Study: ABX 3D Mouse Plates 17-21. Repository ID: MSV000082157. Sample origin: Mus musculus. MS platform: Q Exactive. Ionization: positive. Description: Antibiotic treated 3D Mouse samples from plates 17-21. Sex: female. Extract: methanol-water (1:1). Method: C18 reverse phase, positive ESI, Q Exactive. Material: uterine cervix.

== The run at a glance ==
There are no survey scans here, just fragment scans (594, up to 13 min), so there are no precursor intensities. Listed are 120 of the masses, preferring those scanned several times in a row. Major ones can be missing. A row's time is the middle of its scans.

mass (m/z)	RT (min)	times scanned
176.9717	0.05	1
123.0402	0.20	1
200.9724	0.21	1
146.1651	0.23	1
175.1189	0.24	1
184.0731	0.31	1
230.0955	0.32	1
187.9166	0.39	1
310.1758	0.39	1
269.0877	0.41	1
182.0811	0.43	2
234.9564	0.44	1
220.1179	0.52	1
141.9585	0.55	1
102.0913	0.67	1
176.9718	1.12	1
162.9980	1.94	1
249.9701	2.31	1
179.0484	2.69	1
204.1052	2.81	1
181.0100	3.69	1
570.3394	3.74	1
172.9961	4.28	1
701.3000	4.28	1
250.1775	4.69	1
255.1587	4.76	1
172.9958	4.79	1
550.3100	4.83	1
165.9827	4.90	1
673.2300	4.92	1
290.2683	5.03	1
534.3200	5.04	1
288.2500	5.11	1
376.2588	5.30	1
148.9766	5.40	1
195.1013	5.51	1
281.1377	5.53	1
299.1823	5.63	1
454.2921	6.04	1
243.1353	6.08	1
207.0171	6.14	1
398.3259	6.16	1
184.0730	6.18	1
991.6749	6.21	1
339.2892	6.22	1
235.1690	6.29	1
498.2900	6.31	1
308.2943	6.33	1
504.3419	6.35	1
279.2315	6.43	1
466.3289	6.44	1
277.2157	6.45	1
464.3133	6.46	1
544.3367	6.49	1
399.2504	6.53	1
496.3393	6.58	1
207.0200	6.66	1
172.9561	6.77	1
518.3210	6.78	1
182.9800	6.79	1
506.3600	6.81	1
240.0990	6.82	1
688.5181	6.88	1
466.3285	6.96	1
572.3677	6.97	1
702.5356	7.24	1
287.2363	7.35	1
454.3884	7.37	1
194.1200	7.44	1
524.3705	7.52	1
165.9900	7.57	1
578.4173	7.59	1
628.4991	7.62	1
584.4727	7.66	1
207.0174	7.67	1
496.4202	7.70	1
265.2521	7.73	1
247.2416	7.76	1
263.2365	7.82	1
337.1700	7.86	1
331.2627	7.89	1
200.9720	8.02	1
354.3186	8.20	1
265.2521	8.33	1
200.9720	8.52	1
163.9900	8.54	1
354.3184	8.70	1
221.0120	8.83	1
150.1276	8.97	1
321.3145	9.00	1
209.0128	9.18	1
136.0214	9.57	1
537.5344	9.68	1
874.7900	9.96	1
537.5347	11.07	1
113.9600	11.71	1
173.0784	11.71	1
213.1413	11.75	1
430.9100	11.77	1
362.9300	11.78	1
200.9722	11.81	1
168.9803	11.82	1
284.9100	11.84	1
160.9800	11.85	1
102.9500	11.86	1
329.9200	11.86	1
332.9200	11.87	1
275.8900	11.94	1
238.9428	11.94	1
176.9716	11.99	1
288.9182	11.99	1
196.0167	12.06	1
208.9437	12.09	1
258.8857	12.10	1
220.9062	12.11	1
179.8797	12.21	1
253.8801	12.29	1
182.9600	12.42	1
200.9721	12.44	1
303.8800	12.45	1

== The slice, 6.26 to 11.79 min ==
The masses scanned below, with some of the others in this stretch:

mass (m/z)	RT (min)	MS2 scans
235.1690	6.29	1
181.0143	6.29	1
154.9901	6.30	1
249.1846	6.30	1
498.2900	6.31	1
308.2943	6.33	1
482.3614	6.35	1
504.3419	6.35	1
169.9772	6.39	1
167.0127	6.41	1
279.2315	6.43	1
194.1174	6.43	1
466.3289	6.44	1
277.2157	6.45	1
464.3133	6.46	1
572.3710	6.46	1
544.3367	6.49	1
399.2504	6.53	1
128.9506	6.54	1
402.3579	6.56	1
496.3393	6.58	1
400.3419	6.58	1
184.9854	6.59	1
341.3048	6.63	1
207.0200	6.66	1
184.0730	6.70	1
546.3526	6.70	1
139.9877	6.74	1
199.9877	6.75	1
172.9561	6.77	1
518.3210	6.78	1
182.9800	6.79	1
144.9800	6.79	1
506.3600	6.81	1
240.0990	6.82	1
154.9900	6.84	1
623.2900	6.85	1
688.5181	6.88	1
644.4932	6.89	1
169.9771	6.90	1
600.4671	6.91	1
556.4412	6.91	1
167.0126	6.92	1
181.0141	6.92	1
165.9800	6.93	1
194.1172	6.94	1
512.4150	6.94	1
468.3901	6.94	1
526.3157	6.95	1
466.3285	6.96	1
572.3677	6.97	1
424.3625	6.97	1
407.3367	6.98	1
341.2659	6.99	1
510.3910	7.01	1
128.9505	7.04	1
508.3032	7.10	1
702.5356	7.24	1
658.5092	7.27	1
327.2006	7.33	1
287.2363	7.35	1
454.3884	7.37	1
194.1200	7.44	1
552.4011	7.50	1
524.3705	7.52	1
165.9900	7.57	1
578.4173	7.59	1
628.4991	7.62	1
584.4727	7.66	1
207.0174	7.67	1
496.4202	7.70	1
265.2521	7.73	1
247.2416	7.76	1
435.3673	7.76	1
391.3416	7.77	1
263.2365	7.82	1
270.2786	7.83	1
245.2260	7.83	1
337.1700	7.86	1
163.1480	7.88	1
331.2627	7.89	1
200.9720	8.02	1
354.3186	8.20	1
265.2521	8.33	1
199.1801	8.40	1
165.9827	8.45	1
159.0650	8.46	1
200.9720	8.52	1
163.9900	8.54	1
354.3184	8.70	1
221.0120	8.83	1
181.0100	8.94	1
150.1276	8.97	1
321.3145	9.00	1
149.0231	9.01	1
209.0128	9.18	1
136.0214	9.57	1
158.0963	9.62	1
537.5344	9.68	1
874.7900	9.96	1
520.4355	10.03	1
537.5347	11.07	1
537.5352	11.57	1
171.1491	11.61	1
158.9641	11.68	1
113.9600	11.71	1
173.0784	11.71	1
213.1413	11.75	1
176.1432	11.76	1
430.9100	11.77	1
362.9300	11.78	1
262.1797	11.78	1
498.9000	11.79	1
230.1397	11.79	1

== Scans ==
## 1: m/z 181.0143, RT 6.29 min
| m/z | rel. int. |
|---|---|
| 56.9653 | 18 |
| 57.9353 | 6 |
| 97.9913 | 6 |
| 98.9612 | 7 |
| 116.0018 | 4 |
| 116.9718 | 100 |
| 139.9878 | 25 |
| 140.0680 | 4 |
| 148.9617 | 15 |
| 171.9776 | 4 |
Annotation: Reads as inorganic or metal-containing ion.

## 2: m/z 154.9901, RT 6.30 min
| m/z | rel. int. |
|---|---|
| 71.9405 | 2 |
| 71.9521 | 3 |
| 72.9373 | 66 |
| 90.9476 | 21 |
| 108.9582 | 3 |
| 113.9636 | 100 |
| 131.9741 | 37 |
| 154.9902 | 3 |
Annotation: Reads as inorganic or metal-containing ion.

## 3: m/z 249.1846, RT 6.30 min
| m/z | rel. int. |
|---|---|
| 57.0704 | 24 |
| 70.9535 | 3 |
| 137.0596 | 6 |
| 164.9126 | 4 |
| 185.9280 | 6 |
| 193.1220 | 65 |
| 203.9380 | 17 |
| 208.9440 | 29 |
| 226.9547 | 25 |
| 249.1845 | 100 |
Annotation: Likely 3',5'-Bis(tert-butyl)-4'-hydroxyacetophenone, CC(=O)c1cc(C(C)(C)C)c(O)c(C(C)(C)C)c1 (C16H24O2, [M+H]+).
Assigned peaks:
- m/z 57.0704 C4H9+ (piece *C(C)(C)C)
- m/z 137.0596 C8H9O2+
- m/z 193.1220 C12H17O2+ (piece *c1cc(C(C)=O)cc(C(C)(C)C)c1O)
- m/z 249.1845 C16H25O2+ precursor
Structure candidates for C16H24O2 [M+H]+, most likely first:
- 3',5'-Bis(tert-butyl)-4'-hydroxyacetophenone, CC(=O)c1cc(C(C)(C)C)c(O)c(C(C)(C)C)c1: 72%
- other: 28%

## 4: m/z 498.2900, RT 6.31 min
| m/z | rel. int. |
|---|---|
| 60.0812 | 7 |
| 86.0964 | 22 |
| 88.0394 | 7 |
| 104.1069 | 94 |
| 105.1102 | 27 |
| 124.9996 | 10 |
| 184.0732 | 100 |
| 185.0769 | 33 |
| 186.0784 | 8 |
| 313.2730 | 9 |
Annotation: No formula scored well. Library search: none.

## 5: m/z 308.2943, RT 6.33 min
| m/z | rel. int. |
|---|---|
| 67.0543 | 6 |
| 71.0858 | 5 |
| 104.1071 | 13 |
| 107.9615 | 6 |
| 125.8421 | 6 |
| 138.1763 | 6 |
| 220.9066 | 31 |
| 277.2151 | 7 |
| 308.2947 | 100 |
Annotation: Tentative composition C20H38NO+.

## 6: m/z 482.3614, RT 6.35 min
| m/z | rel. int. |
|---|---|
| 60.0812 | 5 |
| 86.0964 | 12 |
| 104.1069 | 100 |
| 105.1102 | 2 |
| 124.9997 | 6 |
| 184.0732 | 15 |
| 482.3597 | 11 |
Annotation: [M+H]+ of LPC O-16:0, C24H52NO6P; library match, given at the level the spectrum supports. Branching and the place of the chain on the backbone are not determined. Class: ether lysophosphatidylcholine.
Assigned peaks:
- m/z 60.0812 C3H10N+
- m/z 86.0964 C5H12N+
- m/z 104.1069 C5H14NO+
- m/z 124.9997 C2H6O4P+
- m/z 184.0732 C5H15NO4P+
- m/z 482.3597 C24H53NO6P+ precursor

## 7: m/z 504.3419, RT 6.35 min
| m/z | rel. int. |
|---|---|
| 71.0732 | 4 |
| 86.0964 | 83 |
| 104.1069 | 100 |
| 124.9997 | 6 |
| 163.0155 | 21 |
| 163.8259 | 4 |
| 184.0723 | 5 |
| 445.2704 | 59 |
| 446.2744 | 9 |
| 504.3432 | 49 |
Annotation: Comes out with scan 6, and together they fit one molecule, C24H52NO6P, as [M+H]+ there and [M+Na]+ here. Tentatively the lipid LPC O-16:0 (C24H52NO6P, [M+Na]+).
Assigned peaks:
- m/z 86.0964 C5H12N+
- m/z 104.1069 C5H14NO+
- m/z 504.3432 C24H52NNaO6P+ precursor

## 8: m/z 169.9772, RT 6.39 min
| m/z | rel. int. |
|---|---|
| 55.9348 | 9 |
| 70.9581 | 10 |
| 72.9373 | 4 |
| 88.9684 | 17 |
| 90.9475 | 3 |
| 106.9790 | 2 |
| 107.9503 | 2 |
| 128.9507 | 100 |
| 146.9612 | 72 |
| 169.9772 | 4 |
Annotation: Reads as inorganic or metal-containing ion.

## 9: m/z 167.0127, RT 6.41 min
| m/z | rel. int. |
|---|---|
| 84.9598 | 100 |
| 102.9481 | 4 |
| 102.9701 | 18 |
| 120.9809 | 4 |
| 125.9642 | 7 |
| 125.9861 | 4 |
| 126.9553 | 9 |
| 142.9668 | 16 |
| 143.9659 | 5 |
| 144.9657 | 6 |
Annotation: Reads as inorganic or metal-containing ion.

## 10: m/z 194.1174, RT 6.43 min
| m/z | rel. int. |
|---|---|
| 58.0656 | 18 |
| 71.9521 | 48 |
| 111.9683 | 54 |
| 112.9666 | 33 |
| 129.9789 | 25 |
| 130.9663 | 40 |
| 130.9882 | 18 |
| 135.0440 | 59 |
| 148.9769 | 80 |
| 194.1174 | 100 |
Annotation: Composition C11H16NO2+; not identified further. Some main peaks are unassigned, so the spectrum may be mixed.

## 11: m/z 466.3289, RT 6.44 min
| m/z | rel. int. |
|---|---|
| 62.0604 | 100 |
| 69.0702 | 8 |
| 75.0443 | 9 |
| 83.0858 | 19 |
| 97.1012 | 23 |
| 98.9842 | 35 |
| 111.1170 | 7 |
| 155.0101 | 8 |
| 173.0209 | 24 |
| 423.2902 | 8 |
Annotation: C23H49NO6P+; most likely C23H48NO6P as [M+H]+. No structure assigned. Likely class: Glycerophospholipids.
Assigned peaks:
- m/z 62.0604 C2H8NO+
- m/z 69.0702 C5H9+
- m/z 75.0443 C3H7O2+
- m/z 83.0858 C6H11+
- m/z 97.1012 C7H13+
- m/z 98.9842 H4O4P+
- m/z 111.1170 C8H15+
- m/z 155.0101 C3H8O5P+
- m/z 173.0209 C3H10O6P+

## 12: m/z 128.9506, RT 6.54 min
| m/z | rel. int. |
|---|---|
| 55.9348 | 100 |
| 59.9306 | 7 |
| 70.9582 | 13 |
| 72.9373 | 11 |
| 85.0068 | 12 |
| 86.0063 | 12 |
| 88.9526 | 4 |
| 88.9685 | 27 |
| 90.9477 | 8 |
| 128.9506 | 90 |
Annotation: Reads as inorganic or metal-containing ion.

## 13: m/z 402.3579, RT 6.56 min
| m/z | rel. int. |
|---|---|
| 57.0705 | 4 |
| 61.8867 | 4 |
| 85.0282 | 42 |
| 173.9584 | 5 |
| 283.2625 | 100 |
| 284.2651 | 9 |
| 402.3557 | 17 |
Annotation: Tentative composition C23H48NO4+.
Assigned peaks:
- m/z 57.0705 C4H9+
- m/z 85.0282 C4H5O2+
- m/z 283.2625 C18H35O2+
- m/z 402.3557 C23H48NO4+ precursor

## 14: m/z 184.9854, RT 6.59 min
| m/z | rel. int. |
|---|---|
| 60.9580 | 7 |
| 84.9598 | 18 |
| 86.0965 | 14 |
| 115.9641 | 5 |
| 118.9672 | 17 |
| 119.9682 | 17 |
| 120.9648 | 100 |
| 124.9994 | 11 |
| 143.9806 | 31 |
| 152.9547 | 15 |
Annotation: Reads as inorganic or metal-containing ion.

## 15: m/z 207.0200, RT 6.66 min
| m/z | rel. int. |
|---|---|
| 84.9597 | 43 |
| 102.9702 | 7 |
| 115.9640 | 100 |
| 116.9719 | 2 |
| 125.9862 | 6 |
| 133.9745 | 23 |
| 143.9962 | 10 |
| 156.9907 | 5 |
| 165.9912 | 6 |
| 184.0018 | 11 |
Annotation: Reads as inorganic or metal-containing ion.

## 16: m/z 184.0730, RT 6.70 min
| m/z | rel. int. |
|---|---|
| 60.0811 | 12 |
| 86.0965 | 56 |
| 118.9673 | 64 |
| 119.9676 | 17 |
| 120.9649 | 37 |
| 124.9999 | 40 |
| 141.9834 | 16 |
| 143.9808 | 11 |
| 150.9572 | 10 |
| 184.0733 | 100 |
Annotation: Composition C5H15NO4P+; not identified further.

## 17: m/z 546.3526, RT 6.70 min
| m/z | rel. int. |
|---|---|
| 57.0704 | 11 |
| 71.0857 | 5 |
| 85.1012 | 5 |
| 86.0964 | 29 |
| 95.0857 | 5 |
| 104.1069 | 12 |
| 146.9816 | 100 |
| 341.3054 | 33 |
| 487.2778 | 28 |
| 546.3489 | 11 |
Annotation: C26H54NNaO7P+; most likely C26H54NO7P as [M+Na]+. No structure assigned. Likely class: Glycerophospholipids.
Assigned peaks:
- m/z 57.0704 C4H9+
- m/z 71.0857 C5H11+
- m/z 85.1012 C6H13+
- m/z 86.0964 C5H12N+
- m/z 95.0857 C7H11+
- m/z 104.1069 C5H14NO+
- m/z 146.9816 C2H5NaO4P+
- m/z 341.3054 C21H41O3+
- m/z 487.2778 C23H45NaO7P+ loss of C3H9N
- m/z 546.3489 C26H54NNaO7P+ precursor

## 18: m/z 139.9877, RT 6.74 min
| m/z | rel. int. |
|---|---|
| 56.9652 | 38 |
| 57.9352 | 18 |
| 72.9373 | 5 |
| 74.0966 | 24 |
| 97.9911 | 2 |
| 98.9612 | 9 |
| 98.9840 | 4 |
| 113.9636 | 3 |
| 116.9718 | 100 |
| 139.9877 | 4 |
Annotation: Reads as inorganic or metal-containing ion.

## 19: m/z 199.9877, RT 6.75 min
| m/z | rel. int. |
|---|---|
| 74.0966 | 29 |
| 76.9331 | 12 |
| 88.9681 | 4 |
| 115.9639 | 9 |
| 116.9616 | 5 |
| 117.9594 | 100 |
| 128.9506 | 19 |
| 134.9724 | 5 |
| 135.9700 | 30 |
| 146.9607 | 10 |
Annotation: Reads as inorganic or metal-containing ion.

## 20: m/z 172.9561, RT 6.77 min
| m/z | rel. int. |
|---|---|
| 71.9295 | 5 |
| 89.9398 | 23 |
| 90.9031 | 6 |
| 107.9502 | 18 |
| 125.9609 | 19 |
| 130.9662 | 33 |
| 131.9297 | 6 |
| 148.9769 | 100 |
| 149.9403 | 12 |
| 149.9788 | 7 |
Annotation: Reads as inorganic or metal-containing ion.

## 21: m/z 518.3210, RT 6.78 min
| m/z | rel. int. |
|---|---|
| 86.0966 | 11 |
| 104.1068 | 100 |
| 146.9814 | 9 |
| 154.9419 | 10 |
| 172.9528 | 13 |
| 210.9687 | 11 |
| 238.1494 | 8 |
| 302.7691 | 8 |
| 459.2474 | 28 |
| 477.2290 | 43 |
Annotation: Tentatively the lipid LPC 16:0 (C24H50NO7P, [M+Na]+).
Assigned peaks:
- m/z 86.0966 C5H12N+
- m/z 104.1068 C5H14NO+
- m/z 146.9814 C2H5NaO4P+
- m/z 459.2474 C21H41NaO7P+ loss of C3H9N

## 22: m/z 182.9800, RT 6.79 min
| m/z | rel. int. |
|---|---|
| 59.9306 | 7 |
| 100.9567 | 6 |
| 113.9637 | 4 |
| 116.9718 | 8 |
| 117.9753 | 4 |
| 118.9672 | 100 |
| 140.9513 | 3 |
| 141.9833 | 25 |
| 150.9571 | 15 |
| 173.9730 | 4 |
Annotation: Reads as inorganic or metal-containing ion.

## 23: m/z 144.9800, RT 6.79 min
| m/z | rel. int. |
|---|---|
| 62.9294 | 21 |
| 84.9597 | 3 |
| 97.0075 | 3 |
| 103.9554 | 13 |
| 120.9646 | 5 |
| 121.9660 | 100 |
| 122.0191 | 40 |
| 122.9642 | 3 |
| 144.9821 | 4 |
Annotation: Reads as inorganic or metal-containing ion.

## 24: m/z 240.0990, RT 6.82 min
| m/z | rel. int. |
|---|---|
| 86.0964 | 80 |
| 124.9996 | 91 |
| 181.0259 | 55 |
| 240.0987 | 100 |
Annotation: Tentatively C[N+](C)(C)CCOP(=O)(O)OCCC=O or a related isomer (C8H19NO5P, [M]+). Likely class: Organic phosphoric acids and derivatives.
Assigned peaks:
- m/z 86.0964 C5H12N+
- m/z 124.9996 C2H6O4P+
- m/z 181.0259 C5H10O5P+ loss of C3H9N
- m/z 240.0987 C8H19NO5P+ precursor

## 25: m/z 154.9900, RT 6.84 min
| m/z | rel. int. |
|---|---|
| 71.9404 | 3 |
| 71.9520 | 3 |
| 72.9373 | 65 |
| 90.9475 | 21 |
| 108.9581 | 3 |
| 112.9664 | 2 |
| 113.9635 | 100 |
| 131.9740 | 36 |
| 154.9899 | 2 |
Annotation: Reads as inorganic or metal-containing ion.

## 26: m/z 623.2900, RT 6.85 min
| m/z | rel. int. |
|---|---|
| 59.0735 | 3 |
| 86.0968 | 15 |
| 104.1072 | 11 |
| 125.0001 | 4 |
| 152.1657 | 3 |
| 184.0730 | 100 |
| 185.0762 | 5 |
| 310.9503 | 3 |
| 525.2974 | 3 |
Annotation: No formula scored well. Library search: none.

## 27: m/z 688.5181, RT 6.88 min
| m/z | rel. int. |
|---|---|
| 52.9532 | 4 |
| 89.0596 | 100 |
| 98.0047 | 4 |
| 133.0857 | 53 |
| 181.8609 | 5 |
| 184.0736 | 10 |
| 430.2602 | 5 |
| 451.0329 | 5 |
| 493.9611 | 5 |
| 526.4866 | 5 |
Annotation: Tentative composition C34H74NO12+. This scan alone may not settle the call.
Assigned peaks:
- m/z 89.0596 C4H9O2+
- m/z 133.0857 C6H13O3+

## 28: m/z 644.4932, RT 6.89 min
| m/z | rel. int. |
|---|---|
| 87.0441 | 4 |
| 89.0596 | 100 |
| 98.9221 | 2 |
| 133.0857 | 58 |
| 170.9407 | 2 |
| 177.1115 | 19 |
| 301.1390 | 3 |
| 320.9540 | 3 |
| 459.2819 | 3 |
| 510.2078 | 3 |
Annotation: C32H70NO11+; most likely C32H66O11 as [M+NH4]+. No structure assigned. Likely class: Organooxygen compounds.
Assigned peaks:
- m/z 89.0596 C4H9O2+
- m/z 133.0857 C6H13O3+
- m/z 177.1115 C8H17O4+
Structure candidates for C32H66O11 [M+NH4]+, most likely first:
- CCCCCCCCCCCCOCCOCCOCCOCCOCCOCCOCCOCCOCCOCCO: 37%
- CC(C)CC(C)CC(CC(C)C)OCCOCCOCCOCCOCCOCCOCCOCCOCCOCCO: 6%
- CCCCCCCCCCC(C)OCCOCCOCCOCCOCCOCCOCCOCCOCCOCCO (in silico): 4%
- other: 53%

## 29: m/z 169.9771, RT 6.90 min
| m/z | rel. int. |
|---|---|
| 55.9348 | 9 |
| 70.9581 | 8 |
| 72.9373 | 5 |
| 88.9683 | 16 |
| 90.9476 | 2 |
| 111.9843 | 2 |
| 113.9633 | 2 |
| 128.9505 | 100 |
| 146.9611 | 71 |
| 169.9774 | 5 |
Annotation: Reads as inorganic or metal-containing ion.

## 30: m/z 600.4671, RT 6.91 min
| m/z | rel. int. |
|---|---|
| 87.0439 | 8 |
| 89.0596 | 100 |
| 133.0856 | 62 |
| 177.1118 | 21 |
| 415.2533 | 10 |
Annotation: Likely Polidocanol, CCCCCCCCCCCCOCCOCCOCCOCCOCCOCCOCCOCCOCCO or a close isomer (C30H62O10, [M+NH4]+). Likely class: Organooxygen compounds.
Assigned peaks:
- m/z 87.0439 C4H7O2+
- m/z 89.0596 C4H9O2+
- m/z 133.0856 C6H13O3+
- m/z 177.1118 C8H17O4+
- m/z 415.2533 C18H39O10+

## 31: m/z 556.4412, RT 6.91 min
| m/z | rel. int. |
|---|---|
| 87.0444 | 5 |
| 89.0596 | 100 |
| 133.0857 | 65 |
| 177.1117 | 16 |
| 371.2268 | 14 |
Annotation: Likely Octaethylene glycol monododecyl ether, CCCCCCCCCCCCOCCOCCOCCOCCOCCOCCOCCOCCO or a close isomer (C28H58O9, [M+NH4]+). Likely class: Organooxygen compounds.
Assigned peaks:
- m/z 87.0444 C4H7O2+
- m/z 89.0596 C4H9O2+
- m/z 133.0857 C6H13O3+
- m/z 177.1117 C8H17O4+
- m/z 371.2268 C16H35O9+

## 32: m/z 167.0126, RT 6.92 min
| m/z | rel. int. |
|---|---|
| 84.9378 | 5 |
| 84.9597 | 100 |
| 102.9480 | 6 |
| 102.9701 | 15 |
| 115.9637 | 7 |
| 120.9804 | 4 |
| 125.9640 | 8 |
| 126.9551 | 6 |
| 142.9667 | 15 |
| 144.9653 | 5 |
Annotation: Reads as inorganic or metal-containing ion.

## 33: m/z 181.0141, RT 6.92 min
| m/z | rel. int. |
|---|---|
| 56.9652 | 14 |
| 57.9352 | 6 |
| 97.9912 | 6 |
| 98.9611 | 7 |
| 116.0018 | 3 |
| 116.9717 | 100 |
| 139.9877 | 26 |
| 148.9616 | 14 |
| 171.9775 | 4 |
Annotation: Reads as inorganic or metal-containing ion.

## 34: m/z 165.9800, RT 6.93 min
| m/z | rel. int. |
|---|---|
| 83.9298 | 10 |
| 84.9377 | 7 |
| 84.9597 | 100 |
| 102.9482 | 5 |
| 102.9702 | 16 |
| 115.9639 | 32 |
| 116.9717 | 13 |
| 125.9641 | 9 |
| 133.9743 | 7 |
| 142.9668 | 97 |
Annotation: Reads as inorganic or metal-containing ion.

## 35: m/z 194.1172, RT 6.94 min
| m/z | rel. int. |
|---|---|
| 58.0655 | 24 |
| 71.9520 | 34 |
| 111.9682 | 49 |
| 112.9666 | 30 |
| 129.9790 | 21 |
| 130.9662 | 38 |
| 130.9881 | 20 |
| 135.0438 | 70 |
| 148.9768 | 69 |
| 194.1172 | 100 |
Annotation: Tentatively (4-carboxyphenyl)methyl-trimethylazanium, C[N+](C)(C)Cc1ccc(C(=O)O)cc1 (C11H16NO2, [M]+). Some main peaks are unassigned, so the spectrum may be mixed.

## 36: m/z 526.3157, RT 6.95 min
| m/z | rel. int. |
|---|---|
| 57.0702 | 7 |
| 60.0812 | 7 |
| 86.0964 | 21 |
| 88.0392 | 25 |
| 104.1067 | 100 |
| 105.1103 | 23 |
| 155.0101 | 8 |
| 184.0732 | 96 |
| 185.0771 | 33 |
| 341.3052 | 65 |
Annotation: Tentatively the lipid LPS 18:0 (C24H48NO9P, [M+H]+).
Assigned peaks:
- m/z 57.0702 C4H9+
- m/z 60.0812 C3H10N+
- m/z 86.0964 C5H12N+
- m/z 88.0392 C3H6NO2+
- m/z 104.1067 C5H14NO+
- m/z 155.0101 C3H8O5P+
- m/z 184.0732 C5H15NO4P+
- m/z 341.3052 C21H41O3+

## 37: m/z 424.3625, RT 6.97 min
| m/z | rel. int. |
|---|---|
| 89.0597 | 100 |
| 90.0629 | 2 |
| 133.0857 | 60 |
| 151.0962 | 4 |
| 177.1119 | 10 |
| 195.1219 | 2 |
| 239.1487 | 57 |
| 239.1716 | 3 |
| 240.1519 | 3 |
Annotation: Likely Laureth-5, CCCCCCCCCCCCOCCOCCOCCOCCOCCO or a close isomer (C22H46O6, [M+NH4]+). Likely class: Organooxygen compounds.
Assigned peaks:
- m/z 239.1487 C10H23O6+
Structure candidates for C22H46O6 [M+NH4]+, most likely first:
- Laureth-5, CCCCCCCCCCCCOCCOCCOCCOCCOCCO: 49%
- CCCCCCCCCCC(C)OCCOCCOCCOCCOCCO: 17%
- CCCCCCCCCC(CC)OCCOCCOCCOCCOCCO: 9%
- CCCCCCCC(CCCC)OCCOCCOCCOCCOCCO: 4%
- other: 21%

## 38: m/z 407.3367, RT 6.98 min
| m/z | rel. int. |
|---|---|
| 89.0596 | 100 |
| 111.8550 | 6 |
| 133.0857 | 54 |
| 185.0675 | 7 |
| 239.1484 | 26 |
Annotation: Comes out with scan 37, and the two masses fit one molecule, C22H46O6, as [M+NH4]+ there and [M+H]+ here. Likely Laureth-5, CCCCCCCCCCCCOCCOCCOCCOCCOCCO or a close isomer (C22H46O6, [M+H]+). Likely class: Organooxygen compounds.
Assigned peaks:
- m/z 239.1484 C10H23O6+

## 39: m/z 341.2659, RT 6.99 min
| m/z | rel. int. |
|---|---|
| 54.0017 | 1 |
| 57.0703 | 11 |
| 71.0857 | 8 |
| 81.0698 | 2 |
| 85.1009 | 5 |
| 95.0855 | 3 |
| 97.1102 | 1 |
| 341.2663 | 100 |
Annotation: Tentatively Triethylene Glycol Monododecyl Ether, CCCCCCCCCCCCOCCOCCOCCO or a related isomer (C18H38O4, [M+Na]+). This ion alone may not settle the call.
Assigned peaks:
- m/z 57.0703 C4H9+
- m/z 71.0857 C5H11+
- m/z 81.0698 C6H9+
- m/z 85.1009 C6H13+
- m/z 95.0855 C7H11+
- m/z 341.2663 C18H38NaO4+ precursor

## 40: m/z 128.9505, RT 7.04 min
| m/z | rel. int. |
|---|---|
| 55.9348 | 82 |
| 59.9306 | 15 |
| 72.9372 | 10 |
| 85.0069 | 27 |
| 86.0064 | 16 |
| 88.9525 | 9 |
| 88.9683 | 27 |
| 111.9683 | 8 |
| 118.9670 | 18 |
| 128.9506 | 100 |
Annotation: Reads as inorganic or metal-containing ion.

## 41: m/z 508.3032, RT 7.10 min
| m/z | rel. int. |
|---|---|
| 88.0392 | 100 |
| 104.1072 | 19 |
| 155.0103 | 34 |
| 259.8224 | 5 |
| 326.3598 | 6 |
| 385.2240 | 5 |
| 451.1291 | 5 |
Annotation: Tentative composition C24H47NO8P+. Likely class: Glycerophospholipids.
Assigned peaks:
- m/z 88.0392 C3H6NO2+
- m/z 104.1072 C5H14NO+
- m/z 155.0103 C3H8O5P+

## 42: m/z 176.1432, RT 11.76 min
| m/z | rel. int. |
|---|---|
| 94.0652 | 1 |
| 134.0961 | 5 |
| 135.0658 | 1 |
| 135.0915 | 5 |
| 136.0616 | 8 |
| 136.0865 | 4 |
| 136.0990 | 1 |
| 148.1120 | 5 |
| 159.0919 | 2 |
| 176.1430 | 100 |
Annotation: Tentative composition C12H18N+. This scan alone may not settle the call.

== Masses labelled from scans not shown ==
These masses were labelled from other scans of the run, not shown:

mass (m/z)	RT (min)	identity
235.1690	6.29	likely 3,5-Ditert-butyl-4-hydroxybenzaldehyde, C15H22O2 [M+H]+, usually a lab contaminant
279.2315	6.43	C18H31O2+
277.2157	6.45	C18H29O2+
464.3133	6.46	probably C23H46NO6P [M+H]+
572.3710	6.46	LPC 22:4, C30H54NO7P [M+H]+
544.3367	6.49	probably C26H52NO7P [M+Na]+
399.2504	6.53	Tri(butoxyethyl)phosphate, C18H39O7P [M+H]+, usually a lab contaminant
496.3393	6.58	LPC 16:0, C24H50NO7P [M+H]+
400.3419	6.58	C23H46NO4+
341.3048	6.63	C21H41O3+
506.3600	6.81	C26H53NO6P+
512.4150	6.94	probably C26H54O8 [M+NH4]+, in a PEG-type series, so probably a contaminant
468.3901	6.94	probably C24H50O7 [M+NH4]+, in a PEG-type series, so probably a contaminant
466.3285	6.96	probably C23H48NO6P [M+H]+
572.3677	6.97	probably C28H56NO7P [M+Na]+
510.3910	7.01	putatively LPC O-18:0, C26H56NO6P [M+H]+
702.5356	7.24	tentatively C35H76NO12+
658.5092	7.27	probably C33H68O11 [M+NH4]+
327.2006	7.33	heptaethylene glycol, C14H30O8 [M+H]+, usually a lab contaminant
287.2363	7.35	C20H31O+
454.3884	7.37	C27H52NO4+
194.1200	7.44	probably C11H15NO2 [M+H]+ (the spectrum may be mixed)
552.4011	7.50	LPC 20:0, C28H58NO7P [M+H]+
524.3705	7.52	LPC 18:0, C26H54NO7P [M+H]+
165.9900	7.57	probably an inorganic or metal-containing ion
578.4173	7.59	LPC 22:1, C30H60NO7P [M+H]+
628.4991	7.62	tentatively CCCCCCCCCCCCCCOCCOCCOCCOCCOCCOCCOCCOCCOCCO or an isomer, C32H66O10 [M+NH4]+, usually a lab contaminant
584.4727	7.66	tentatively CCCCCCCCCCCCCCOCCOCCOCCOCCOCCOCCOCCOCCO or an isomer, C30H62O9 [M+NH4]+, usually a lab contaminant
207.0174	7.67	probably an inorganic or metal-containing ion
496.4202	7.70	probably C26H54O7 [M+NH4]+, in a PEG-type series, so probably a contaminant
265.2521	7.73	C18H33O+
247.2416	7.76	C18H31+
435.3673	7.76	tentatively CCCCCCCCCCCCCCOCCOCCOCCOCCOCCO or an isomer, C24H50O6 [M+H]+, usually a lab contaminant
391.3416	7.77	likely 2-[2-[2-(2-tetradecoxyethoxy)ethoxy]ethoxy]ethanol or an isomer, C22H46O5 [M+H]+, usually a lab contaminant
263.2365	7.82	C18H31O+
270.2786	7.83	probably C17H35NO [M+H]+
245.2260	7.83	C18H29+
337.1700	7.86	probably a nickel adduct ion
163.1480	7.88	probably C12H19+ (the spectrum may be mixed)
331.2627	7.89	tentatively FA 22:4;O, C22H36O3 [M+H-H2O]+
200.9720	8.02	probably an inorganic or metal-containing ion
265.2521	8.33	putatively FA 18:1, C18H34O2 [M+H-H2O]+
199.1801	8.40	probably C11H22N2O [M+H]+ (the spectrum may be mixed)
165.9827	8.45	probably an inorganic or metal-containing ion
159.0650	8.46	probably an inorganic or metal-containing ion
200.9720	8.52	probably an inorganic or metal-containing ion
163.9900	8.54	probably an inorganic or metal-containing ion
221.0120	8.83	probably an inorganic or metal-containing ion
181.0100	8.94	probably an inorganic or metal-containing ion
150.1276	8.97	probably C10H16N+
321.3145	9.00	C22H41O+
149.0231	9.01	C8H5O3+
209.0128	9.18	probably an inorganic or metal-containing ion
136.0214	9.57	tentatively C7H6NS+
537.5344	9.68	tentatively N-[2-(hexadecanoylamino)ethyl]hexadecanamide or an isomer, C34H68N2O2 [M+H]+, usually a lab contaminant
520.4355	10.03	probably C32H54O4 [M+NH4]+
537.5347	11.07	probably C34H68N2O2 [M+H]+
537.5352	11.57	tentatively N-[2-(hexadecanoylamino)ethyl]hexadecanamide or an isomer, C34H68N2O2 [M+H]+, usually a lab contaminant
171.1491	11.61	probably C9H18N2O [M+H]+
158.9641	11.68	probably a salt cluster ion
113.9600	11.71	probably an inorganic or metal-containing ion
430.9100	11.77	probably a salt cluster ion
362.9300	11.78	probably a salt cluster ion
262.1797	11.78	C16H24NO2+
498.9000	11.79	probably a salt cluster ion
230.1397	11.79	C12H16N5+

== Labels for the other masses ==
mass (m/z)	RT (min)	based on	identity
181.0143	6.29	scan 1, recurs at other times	probably an inorganic or metal-containing ion (perhaps background, or a peak's tail)
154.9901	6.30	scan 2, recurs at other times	probably an inorganic or metal-containing ion (perhaps background, or a peak's tail)
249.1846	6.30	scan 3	likely 3',5'-Bis(tert-butyl)-4'-hydroxyacetophenone, C16H24O2 [M+H]+, usually a lab contaminant
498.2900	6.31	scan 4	unassigned
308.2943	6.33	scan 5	tentatively C20H38NO+
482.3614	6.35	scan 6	putatively LPC O-16:0, C24H52NO6P [M+H]+
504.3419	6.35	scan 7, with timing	probably [M+Na]+ of the molecule that gives 482.3614 (putatively LPC O-16:0)
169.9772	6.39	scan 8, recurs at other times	probably an inorganic or metal-containing ion (perhaps background, or a peak's tail)
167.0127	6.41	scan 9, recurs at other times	probably an inorganic or metal-containing ion (perhaps background, or a peak's tail)
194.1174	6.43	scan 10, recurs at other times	probably C11H16NO2+ (the spectrum may be mixed) (perhaps background, or a peak's tail)
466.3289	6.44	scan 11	probably C23H48NO6P [M+H]+
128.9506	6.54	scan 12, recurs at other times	probably an inorganic or metal-containing ion (perhaps background, or a peak's tail)
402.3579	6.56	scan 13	tentatively C23H48NO4+
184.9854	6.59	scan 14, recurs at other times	probably an inorganic or metal-containing ion (perhaps background, or a peak's tail)
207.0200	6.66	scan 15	probably an inorganic or metal-containing ion
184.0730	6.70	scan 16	probably C5H15NO4P+
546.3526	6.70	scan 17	probably C26H54NO7P [M+Na]+
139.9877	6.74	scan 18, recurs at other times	probably an inorganic or metal-containing ion (perhaps background, or a peak's tail)
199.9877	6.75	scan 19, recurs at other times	probably an inorganic or metal-containing ion (perhaps background, or a peak's tail)
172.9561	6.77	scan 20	probably an inorganic or metal-containing ion
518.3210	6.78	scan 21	tentatively LPC 16:0, C24H50NO7P [M+Na]+
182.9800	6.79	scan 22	probably an inorganic or metal-containing ion
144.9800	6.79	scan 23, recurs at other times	probably an inorganic or metal-containing ion (perhaps background, or a peak's tail)
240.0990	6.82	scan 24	tentatively C[N+](C)(C)CCOP(=O)(O)OCCC=O or an isomer, C8H19NO5P [M]+
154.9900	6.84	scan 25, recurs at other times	probably an inorganic or metal-containing ion (perhaps background, or a peak's tail)
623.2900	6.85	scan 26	unassigned
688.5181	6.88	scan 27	tentatively C34H74NO12+, in a PEG-type series, so probably a contaminant
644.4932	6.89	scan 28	probably C32H66O11 [M+NH4]+, in a PEG-type series, so probably a contaminant
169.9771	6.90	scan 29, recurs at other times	probably an inorganic or metal-containing ion (perhaps background, or a peak's tail)
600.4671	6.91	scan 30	likely Polidocanol or an isomer, C30H62O10 [M+NH4]+, usually a lab contaminant
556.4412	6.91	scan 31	likely Octaethylene glycol monododecyl ether or an isomer, C28H58O9 [M+NH4]+, usually a lab contaminant
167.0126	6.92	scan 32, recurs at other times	probably an inorganic or metal-containing ion (perhaps background, or a peak's tail)
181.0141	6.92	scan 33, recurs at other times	probably an inorganic or metal-containing ion (perhaps background, or a peak's tail)
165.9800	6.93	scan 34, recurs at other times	probably an inorganic or metal-containing ion (perhaps background, or a peak's tail)
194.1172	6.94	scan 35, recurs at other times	tentatively (4-carboxyphenyl)methyl-trimethylazanium, C11H16NO2 [M]+ (the spectrum may be mixed), usually a lab contaminant (perhaps background, or a peak's tail)
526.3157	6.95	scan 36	tentatively LPS 18:0, C24H48NO9P [M+H]+
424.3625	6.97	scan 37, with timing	probably [M+NH4]+ of the molecule that gives 407.3367 (likely Laureth-5 or an isomer), usually a lab contaminant
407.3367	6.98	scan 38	likely Laureth-5 or an isomer, C22H46O6 [M+H]+, usually a lab contaminant
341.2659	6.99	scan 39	tentatively Triethylene Glycol Monododecyl Ether or an isomer, C18H38O4 [M+Na]+, usually a lab contaminant
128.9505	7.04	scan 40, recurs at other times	probably an inorganic or metal-containing ion (perhaps background, or a peak's tail)
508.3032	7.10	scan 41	tentatively C24H47NO8P+
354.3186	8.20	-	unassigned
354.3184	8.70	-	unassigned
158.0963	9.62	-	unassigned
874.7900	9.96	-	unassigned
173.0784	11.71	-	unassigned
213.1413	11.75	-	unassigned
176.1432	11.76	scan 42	tentatively C12H18N+

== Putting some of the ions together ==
- At 6.35 min, 2 masses probably come from one molecule, putatively LPC O-16:0 (C24H52NO6P): 482.3614 [M+H]+ and 504.3419 [M+Na]+.
- At 6.98 min, 2 masses probably come from one molecule, likely Laureth-5 or an isomer (C22H46O6), usually a lab contaminant: 407.3367 [M+H]+ and 424.3625 [M+NH4]+.